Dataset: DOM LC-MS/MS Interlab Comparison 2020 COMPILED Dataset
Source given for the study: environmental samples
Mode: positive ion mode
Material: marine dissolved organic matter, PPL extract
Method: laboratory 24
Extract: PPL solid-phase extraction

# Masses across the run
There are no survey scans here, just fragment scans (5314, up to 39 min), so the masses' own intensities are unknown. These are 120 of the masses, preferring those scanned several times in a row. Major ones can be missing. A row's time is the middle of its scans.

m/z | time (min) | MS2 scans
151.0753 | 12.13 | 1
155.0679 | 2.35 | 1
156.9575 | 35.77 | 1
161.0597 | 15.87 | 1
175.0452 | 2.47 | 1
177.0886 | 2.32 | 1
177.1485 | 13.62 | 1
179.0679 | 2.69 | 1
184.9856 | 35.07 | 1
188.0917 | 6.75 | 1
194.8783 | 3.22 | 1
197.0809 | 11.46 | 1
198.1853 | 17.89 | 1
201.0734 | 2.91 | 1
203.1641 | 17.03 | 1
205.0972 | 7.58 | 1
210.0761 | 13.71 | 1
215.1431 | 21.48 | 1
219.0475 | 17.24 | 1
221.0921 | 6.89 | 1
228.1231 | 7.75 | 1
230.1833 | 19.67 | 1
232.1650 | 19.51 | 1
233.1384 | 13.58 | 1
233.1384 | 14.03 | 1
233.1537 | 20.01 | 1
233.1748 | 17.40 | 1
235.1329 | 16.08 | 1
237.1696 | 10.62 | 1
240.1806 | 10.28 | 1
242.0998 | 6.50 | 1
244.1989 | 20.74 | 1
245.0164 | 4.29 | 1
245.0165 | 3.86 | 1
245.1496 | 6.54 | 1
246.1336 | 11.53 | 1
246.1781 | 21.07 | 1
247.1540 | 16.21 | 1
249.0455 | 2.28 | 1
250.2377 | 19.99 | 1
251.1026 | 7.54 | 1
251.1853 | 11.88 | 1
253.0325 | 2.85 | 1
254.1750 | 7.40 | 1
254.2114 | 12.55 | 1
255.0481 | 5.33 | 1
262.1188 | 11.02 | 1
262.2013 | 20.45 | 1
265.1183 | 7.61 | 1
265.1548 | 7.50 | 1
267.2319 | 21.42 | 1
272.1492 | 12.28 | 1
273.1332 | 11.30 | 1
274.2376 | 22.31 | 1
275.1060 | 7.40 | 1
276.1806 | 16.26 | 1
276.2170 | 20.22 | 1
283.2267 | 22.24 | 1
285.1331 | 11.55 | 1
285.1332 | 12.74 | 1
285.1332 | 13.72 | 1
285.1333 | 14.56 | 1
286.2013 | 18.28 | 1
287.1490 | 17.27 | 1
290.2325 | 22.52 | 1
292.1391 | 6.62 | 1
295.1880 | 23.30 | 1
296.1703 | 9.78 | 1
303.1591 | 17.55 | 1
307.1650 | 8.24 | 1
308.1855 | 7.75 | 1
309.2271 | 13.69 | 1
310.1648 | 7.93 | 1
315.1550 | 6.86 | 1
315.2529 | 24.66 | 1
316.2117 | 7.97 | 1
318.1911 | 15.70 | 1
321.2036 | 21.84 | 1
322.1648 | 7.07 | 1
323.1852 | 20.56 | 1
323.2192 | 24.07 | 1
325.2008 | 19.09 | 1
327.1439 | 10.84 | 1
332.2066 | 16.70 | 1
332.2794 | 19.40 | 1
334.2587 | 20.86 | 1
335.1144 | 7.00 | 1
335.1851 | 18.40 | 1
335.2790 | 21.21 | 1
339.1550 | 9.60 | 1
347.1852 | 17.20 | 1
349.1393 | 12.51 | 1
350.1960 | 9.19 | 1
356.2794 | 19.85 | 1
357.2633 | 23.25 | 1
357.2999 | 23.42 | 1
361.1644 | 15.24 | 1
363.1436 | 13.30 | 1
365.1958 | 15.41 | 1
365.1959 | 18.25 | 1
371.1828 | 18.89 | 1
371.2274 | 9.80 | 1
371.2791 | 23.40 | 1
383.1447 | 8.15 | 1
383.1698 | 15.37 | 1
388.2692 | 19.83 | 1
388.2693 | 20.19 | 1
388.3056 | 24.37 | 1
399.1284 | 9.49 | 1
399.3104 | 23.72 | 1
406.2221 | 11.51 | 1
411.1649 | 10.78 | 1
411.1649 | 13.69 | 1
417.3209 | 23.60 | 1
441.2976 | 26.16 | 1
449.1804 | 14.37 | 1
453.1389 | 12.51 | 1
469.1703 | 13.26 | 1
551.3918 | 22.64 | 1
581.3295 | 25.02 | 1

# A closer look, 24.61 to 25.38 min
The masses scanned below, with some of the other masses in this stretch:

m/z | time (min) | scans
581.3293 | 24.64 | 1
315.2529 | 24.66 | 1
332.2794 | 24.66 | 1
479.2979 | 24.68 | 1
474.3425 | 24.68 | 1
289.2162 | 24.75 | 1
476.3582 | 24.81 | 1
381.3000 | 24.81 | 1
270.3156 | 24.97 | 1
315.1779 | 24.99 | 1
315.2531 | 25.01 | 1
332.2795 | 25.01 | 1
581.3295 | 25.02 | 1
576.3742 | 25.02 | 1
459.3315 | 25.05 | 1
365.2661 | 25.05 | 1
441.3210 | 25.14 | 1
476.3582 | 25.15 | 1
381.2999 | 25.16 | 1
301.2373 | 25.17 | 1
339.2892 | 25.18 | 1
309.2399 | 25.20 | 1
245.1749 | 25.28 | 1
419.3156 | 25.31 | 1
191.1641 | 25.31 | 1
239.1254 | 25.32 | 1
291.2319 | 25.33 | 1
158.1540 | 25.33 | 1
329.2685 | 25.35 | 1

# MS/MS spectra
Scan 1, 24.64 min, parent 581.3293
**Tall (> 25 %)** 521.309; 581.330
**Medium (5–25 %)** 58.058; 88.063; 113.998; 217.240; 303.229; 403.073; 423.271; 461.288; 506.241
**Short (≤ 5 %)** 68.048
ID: Ion C29H50NaO10+, likely [M+Na]+ of C29H50O10; structure open. A better scan would help confirm this. Confidence 0.93.
Peak assignments:
303.229 = C18H32NaO2+
423.271 = C22H40NaO6+ loss of C7H10O4
461.288 = C25H42NaO6+ loss of C4H8O4
521.309 = C27H46NaO8+ loss of C2H4O2
581.330 = C29H50NaO10+ (precursor)

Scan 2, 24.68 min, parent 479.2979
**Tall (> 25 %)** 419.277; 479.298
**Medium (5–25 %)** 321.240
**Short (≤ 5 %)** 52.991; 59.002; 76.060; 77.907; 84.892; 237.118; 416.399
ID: Ion C25H44NaO7+, likely [M+Na]+ of C25H44O7; structure open. A better scan would help confirm this. Confidence 0.87.
Peak assignments:
321.240 = C18H34NaO3+ loss of C7H10O4
419.277 = C23H40NaO5+ loss of C2H4O2
479.298 = C25H44NaO7+ (precursor)

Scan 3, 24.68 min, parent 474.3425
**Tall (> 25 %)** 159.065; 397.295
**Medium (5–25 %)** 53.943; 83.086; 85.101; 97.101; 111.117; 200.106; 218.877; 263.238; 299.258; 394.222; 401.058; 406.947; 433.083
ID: Appears at about the same time as scan 2, and the two masses fit one molecule, C25H44O7, as [M+Na]+ there and [M+NH4]+ here. That would make the ion C25H48NO7+.
Peak assignments:
83.086 = C6H11+
85.101 = C6H13+
97.101 = C7H13+
111.117 = C8H15+
159.065 = C7H11O4+
263.238 = C18H31O+
299.258 = C18H35O3+ loss of C7H13NO4
397.295 = C23H41O5+ loss of C2H7NO2

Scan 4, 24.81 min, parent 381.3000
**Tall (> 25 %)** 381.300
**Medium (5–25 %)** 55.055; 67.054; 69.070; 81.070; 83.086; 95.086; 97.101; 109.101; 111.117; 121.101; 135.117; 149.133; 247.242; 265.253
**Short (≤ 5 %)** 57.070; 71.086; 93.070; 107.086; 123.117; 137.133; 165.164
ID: Composition C23H41O4+; not identified further. Confidence 1.00.
Peak assignments:
55.055 = C4H7+
57.070 = C4H9+
67.054 = C5H7+
69.070 = C5H9+
71.086 = C5H11+
81.070 = C6H9+
83.086 = C6H11+
93.070 = C7H9+
95.086 = C7H11+
97.101 = C7H13+
107.086 = C8H11+
109.101 = C8H13+
111.117 = C8H15+
121.101 = C9H13+
123.117 = C9H15+
135.117 = C10H15+
137.133 = C10H17+
149.133 = C11H17+
165.164 = C12H21+
247.242 = C18H31+ loss of C5H10O4
265.253 = C18H33O+ loss of C5H8O3
381.300 = C23H41O4+ (precursor)

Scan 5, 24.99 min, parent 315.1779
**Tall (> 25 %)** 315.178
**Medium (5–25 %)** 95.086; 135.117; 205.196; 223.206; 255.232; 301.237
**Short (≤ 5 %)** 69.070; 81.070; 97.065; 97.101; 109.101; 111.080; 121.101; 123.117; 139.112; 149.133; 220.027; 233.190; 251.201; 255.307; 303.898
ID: Low-mass fragments fit 149.133 C11H17+, 139.112 C9H15O+, 135.117 C10H15+, 123.117 C9H15+, 121.101 C9H13+, 111.080 C7H11O+, 109.101 C8H13+, 97.101 C7H13+, 97.065 C6H9O+, 95.086 C7H11+, 81.070 C6H9+, 69.070 C5H9+.

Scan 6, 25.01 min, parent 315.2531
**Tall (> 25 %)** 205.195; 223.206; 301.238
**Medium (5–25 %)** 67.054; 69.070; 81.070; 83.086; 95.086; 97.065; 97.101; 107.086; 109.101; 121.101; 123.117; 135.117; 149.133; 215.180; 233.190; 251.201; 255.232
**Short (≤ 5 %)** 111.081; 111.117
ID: Ion C18H35O4+, likely [M+H]+ of C18H34O4; structure open. Confidence 0.99.
Peak assignments:
67.054 = C5H7+
69.070 = C5H9+
81.070 = C6H9+
83.086 = C6H11+
95.086 = C7H11+
97.065 = C6H9O+
97.101 = C7H13+
107.086 = C8H11+
109.101 = C8H13+
111.081 = C7H11O+
111.117 = C8H15+
121.101 = C9H13+
123.117 = C9H15+ loss of C9H20O4
135.117 = C10H15+
149.133 = C11H17+
205.195 = C15H25+
215.180 = C16H23+
223.206 = C15H27O+ loss of C3H8O3
233.190 = C16H25O+
251.201 = C16H27O2+
255.232 = C16H31O2+ loss of C2H4O2
301.238 = C17H33O4+ loss of CH2

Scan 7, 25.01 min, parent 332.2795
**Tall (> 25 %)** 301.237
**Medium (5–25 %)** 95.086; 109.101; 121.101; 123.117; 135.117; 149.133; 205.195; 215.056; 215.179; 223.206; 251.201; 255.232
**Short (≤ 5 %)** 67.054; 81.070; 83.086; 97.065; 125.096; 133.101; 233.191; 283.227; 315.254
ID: Appears at about the same time as scan 6, and the two masses fit one molecule, C18H34O4, as [M+H]+ there and [M+NH4]+ here. So this ion is probably C18H38NO4+.
Peak assignments:
81.070 = C6H9+
95.086 = C7H11+
109.101 = C8H13+
121.101 = C9H13+
123.117 = C9H15+
135.117 = C10H15+
149.133 = C11H17+
205.195 = C15H25+
215.179 = C16H23+
223.206 = C15H27O+
251.201 = C16H27O2+
255.232 = C16H31O2+ loss of C2H7NO2
301.237 = C17H33O4+ loss of CH5N

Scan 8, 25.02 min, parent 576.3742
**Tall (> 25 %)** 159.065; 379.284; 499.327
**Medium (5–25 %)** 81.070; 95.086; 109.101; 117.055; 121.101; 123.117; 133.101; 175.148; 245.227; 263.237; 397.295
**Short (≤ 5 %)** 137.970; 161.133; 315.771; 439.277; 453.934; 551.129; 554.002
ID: [M+NH4]+ of C29H50O10; a weak lead is 2,3-diacetyloxypropyl 9,10-diacetyloxyoctadecanoate, CCCCCCCCC(OC(C)=O)C(CCCCCCCC(=O)OCC(COC(C)=O)OC(C)=O)OC(C)=O or something close to it. Confidence 0.52.
Peak assignments:
81.070 = C6H9+
95.086 = C7H11+
109.101 = C8H13+
117.055 = C5H9O3+
121.101 = C9H13+
123.117 = C9H15+
133.101 = C10H13+
159.065 = C7H11O4+
161.133 = C12H17+
175.148 = C13H19+
245.227 = C18H29+
263.237 = C18H31O+
379.284 = C23H39O4+ loss of C6H15NO6
397.295 = C23H41O5+ loss of C6H13NO5
499.327 = C27H47O8+ loss of C2H7NO2
Possible structures for C29H50O10 [M+NH4]+ (probability):
2,3-diacetyloxypropyl 9,10-diacetyloxyoctadecanoate, CCCCCCCCC(OC(C)=O)C(CCCCCCCC(=O)OCC(COC(C)=O)OC(C)=O)OC(C)=O: 0.30
1,3-diacetyloxypropan-2-yl 9,10-diacetyloxyoctadecanoate, CCCCCCCCC(OC(C)=O)C(CCCCCCCC(=O)OC(COC(C)=O)COC(C)=O)OC(C)=O: 0.06
other: 0.64

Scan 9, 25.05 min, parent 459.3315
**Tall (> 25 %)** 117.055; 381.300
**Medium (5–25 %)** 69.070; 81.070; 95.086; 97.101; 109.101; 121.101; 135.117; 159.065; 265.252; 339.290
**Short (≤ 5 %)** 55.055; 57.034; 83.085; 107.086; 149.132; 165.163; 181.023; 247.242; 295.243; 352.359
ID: Ion C25H47O7+, likely [M+H]+ of C25H46O7; structure open. Confidence 0.99.
Peak assignments:
57.034 = C3H5O+
69.070 = C5H9+
81.070 = C6H9+
83.085 = C6H11+
95.086 = C7H11+
97.101 = C7H13+
109.101 = C8H13+
117.055 = C5H9O3+
121.101 = C9H13+
135.117 = C10H15+
159.065 = C7H11O4+
265.252 = C18H33O+ loss of C7H14O6
339.290 = C21H39O3+ loss of C4H8O4
381.300 = C23H41O4+ loss of C2H6O3
Possible structures for C25H46O7 [M+H]+ (probability):
CCCCCCCCCCCCCCCC(CC(=O)OC(CO)COC(C)=O)OC(C)=O: 0.09
other: 0.91

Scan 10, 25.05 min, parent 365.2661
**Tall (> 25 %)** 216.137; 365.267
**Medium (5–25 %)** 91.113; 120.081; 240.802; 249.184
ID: Low-mass fragments fit 120.081 C8H10N+. Often a marker: 120.081 (phenylalanine immonium); isomers are possible.

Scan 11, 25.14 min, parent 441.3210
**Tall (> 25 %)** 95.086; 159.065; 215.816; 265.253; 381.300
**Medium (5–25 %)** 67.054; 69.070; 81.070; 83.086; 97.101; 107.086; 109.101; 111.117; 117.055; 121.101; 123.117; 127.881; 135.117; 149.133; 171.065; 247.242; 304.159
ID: Ion C25H45O6+, likely [M+H]+ of C25H44O6; structure open. Confidence 0.94. Likely class: Glycerolipids.
Peak assignments:
67.054 = C5H7+
69.070 = C5H9+
81.070 = C6H9+
83.086 = C6H11+
95.086 = C7H11+
97.101 = C7H13+
107.086 = C8H11+
109.101 = C8H13+
111.117 = C8H15+
117.055 = C5H9O3+
121.101 = C9H13+
123.117 = C9H15+
135.117 = C10H15+
149.133 = C11H17+
159.065 = C7H11O4+
171.065 = C8H11O4+
247.242 = C18H31+ loss of C7H14O6
265.253 = C18H33O+ loss of C7H12O5
381.300 = C23H41O4+ loss of C2H4O2

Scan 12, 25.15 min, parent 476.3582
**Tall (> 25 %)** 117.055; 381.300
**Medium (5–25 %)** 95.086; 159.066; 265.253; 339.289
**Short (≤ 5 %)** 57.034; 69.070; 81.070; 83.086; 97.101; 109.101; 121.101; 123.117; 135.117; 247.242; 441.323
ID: Ion C25H50NO7+, likely [M+NH4]+ of C25H46O7; structure open. Confidence 0.99.
Peak assignments:
95.086 = C7H11+
117.055 = C5H9O3+
135.117 = C10H15+
159.066 = C7H11O4+
247.242 = C18H31+
265.253 = C18H33O+
339.289 = C21H39O3+ loss of C4H11NO4
381.300 = C23H41O4+
Possible structures for C25H46O7 [M+NH4]+ (probability):
CCCCCCCCCCCCCCCC(CC(=O)OC(CO)COC(C)=O)OC(C)=O: 0.09
other: 0.91

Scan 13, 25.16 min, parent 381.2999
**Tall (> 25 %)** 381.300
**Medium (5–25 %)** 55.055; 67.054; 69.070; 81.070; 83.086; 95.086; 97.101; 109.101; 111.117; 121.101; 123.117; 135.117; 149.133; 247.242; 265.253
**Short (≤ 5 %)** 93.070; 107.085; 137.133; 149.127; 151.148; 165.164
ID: Composition C23H41O4+; not identified further. Confidence 1.00.
Peak assignments:
55.055 = C4H7+
67.054 = C5H7+
69.070 = C5H9+
81.070 = C6H9+
83.086 = C6H11+
93.070 = C7H9+
95.086 = C7H11+
97.101 = C7H13+
107.085 = C8H11+
109.101 = C8H13+
111.117 = C8H15+
121.101 = C9H13+
123.117 = C9H15+
135.117 = C10H15+
137.133 = C10H17+
149.133 = C11H17+
151.148 = C11H19+
165.164 = C12H21+
247.242 = C18H31+ loss of C5H10O4
265.253 = C18H33O+ loss of C5H8O3
381.300 = C23H41O4+ (precursor)

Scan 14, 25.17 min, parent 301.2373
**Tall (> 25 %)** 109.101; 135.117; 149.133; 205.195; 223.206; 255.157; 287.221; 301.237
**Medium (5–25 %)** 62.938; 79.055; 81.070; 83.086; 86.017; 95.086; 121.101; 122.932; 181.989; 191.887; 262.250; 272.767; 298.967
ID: Ion C17H33O4+, likely [M+H]+ of C17H32O4; structure open. Confidence 0.98. Likely class: Fatty Acyls.
Peak assignments:
79.055 = C6H7+
81.070 = C6H9+
83.086 = C6H11+
95.086 = C7H11+
109.101 = C8H13+ loss of C9H20O4
121.101 = C9H13+
135.117 = C10H15+
149.133 = C11H17+
205.195 = C15H25+
223.206 = C15H27O+ loss of C2H6O3
287.221 = C16H31O4+ loss of CH2
301.237 = C17H33O4+ (precursor)

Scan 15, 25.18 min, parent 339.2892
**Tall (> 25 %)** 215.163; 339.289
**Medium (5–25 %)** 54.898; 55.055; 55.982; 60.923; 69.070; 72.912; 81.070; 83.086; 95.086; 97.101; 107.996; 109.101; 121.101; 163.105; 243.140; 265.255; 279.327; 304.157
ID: Ion formula probably C21H39O3+.

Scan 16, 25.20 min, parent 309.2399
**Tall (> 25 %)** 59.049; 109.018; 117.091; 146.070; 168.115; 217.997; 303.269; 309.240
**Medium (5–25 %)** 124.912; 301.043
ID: Composition C17H34NaO3+; not identified further. This ion alone may not settle the call.

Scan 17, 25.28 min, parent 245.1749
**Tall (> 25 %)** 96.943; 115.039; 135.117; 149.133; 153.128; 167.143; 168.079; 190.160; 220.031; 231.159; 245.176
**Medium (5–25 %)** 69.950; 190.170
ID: Ion formula probably C13H25O4+. Confidence 0.63.
Peak assignments:
115.039 = C5H7O3+ loss of C8H18O
135.117 = C10H15+
149.133 = C11H17+
153.128 = C10H17O+ loss of C3H8O3
167.143 = C11H19O+ loss of C2H6O3
231.159 = C12H23O4+ loss of CH2
245.176 = C13H25O4+ (precursor)

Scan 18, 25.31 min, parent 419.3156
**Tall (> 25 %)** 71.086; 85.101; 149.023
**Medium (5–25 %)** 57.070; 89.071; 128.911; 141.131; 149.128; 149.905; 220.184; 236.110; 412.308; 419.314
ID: Tentative formulas, best first: C26H43O4+, score 0.75. The first would be C26H42O4 as [M+H]+. Under C26H43O4+: peaks explained: 149.023 C8H5O3+, 85.101 C6H13+, 71.086 C5H11+, 57.070 C4H9+. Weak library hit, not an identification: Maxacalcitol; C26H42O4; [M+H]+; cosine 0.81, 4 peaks.

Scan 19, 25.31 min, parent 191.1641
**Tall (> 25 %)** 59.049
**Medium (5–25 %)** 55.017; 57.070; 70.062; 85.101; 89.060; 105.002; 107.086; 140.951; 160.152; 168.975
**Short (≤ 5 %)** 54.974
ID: Ion C10H23O3+, likely [M+H]+ of C10H22O3; structure open. Confidence 0.96.
Peak assignments:
57.070 = C4H9+ loss of C6H14O3
59.049 = C3H7O+ loss of C7H16O2
85.101 = C6H13+ loss of C4H10O3
89.060 = C4H9O2+ loss of C6H14O
107.086 = C8H11+

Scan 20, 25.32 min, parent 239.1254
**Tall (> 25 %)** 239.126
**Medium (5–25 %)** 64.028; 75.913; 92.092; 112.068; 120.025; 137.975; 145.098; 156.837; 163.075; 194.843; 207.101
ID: Composition C11H20NaO4+; not identified further. This ion alone may not settle the call.

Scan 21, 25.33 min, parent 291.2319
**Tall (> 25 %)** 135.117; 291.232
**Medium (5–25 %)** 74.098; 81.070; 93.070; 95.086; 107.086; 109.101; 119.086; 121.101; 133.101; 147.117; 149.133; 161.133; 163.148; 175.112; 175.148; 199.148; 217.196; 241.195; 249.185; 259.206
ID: Composition C19H31O2+; not identified further. Confidence 1.00.
Peak assignments:
81.070 = C6H9+
93.070 = C7H9+ loss of C12H22O2
95.086 = C7H11+ loss of C12H20O2
107.086 = C8H11+ loss of C11H20O2
109.101 = C8H13+ loss of C11H18O2
119.086 = C9H11+ loss of C10H20O2
121.101 = C9H13+ loss of C10H18O2
133.101 = C10H13+ loss of C9H18O2
135.117 = C10H15+ loss of C9H16O2
147.117 = C11H15+ loss of C8H16O2
149.133 = C11H17+ loss of C8H14O2
161.133 = C12H17+ loss of C7H14O2
163.148 = C12H19+ loss of C7H12O2
175.112 = C12H15O+ loss of C7H16O
175.148 = C13H19+ loss of C6H12O2
217.196 = C16H25+ loss of C3H6O2
241.195 = C18H25+
249.185 = C16H25O2+ loss of C3H6
259.206 = C18H27O+ loss of CH4O
291.232 = C19H31O2+ (precursor)

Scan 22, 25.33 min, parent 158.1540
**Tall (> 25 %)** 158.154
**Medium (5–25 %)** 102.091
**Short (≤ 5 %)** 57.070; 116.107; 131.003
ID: Ion C9H20NO+, likely [M+H]+ of C9H19NO; structure open. Confidence 0.93.
Peak assignments:
57.070 = C4H9+ loss of C5H11NO
102.091 = C5H12NO+ loss of C4H8
116.107 = C6H14NO+ loss of C3H6
158.154 = C9H20NO+ (precursor)
Possible structures for C9H19NO [M+H]+ (probability):
N,N-dibutylformamide, CCCCN(C=O)CCCC: 0.27
N-butyl-N-(2-methylpropyl)formamide, CCCCN(C=O)CC(C)C: 0.04
other: 0.69

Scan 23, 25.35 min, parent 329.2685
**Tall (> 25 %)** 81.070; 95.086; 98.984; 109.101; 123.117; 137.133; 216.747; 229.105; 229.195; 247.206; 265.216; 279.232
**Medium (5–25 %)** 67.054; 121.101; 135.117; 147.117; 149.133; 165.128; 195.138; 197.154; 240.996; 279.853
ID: Ion C19H37O4+, likely [M+H]+ of C19H36O4; structure open. Confidence 0.84.
Peak assignments:
67.054 = C5H7+
81.070 = C6H9+
95.086 = C7H11+
109.101 = C8H13+
121.101 = C9H13+
123.117 = C9H15+
135.117 = C10H15+
137.133 = C10H17+ loss of C9H20O4
147.117 = C11H15+
149.133 = C11H17+
165.128 = C11H17O+
197.154 = C12H21O2+ loss of C7H16O2
229.195 = C17H25+
247.206 = C17H27O+
265.216 = C17H29O2+
279.232 = C18H31O2+

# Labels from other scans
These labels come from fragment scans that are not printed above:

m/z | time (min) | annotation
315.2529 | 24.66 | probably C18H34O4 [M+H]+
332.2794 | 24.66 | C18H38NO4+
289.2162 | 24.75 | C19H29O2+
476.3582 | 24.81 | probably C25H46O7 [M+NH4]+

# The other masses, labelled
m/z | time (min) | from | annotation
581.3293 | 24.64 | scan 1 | probably C29H50O10 [M+Na]+
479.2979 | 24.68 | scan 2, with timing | probably [M+Na]+ of the molecule that gives 474.3425 (C25H44O7)
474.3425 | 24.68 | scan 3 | probably C25H44O7 [M+NH4]+
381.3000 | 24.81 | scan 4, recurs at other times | C23H41O4+ (perhaps background, or a peak's tail)
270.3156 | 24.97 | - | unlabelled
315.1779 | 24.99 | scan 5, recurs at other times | unlabelled (perhaps background, or a peak's tail)
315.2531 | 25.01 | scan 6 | probably C18H34O4 [M+H]+
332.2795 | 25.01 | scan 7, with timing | probably [M+NH4]+ of the molecule that gives 315.2531 (C18H34O4)
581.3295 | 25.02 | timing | probably [M+Na]+ of the molecule that gives 576.3742 (C29H50O10)
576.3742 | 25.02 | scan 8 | tentatively 2,3-diacetyloxypropyl 9,10-diacetyloxyoctadecanoate or an isomer, C29H50O10 [M+NH4]+
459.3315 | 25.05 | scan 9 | probably C25H46O7 [M+H]+
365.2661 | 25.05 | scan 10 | unlabelled
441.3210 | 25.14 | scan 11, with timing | probably [M+H-H2O]+ of the molecule that gives 476.3582 (C25H46O7)
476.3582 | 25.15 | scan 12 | probably C25H46O7 [M+NH4]+
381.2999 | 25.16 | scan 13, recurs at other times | C23H41O4+ (perhaps background, or a peak's tail)
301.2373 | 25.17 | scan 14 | probably C17H32O4 [M+H]+
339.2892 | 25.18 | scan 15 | tentatively C21H39O3+
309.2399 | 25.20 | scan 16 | probably C17H34NaO3+
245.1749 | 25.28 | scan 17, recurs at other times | tentatively C13H25O4+ (perhaps background, or a peak's tail)
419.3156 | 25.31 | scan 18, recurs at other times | unlabelled (perhaps background, or a peak's tail)
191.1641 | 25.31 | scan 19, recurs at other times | probably C10H22O3 [M+H]+ (perhaps background, or a peak's tail)
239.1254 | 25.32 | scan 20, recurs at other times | probably C11H20NaO4+ (perhaps background, or a peak's tail)
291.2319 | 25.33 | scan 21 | C19H31O2+
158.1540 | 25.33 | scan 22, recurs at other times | probably C9H19NO [M+H]+ (perhaps background, or a peak's tail)
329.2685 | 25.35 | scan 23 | probably C19H36O4 [M+H]+

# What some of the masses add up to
- At 24.68 min, 2 masses probably come from one molecule, C25H44O7: 474.3425 [M+NH4]+ and 479.2979 [M+Na]+.
- At 25.01 min, 2 masses probably come from one molecule, C18H34O4: 315.2531 [M+H]+ and 332.2795 [M+NH4]+.
- At 25.02 min, 2 masses probably come from one molecule, tentatively 2,3-diacetyloxypropyl 9,10-diacetyloxyoctadecanoate or an isomer (C29H50O10): 576.3742 [M+NH4]+ and 581.3295 [M+Na]+.
- At 25.15 min, 2 masses probably come from one molecule, C25H46O7: 476.3582 [M+NH4]+ and 441.3210 [M+H-H2O]+.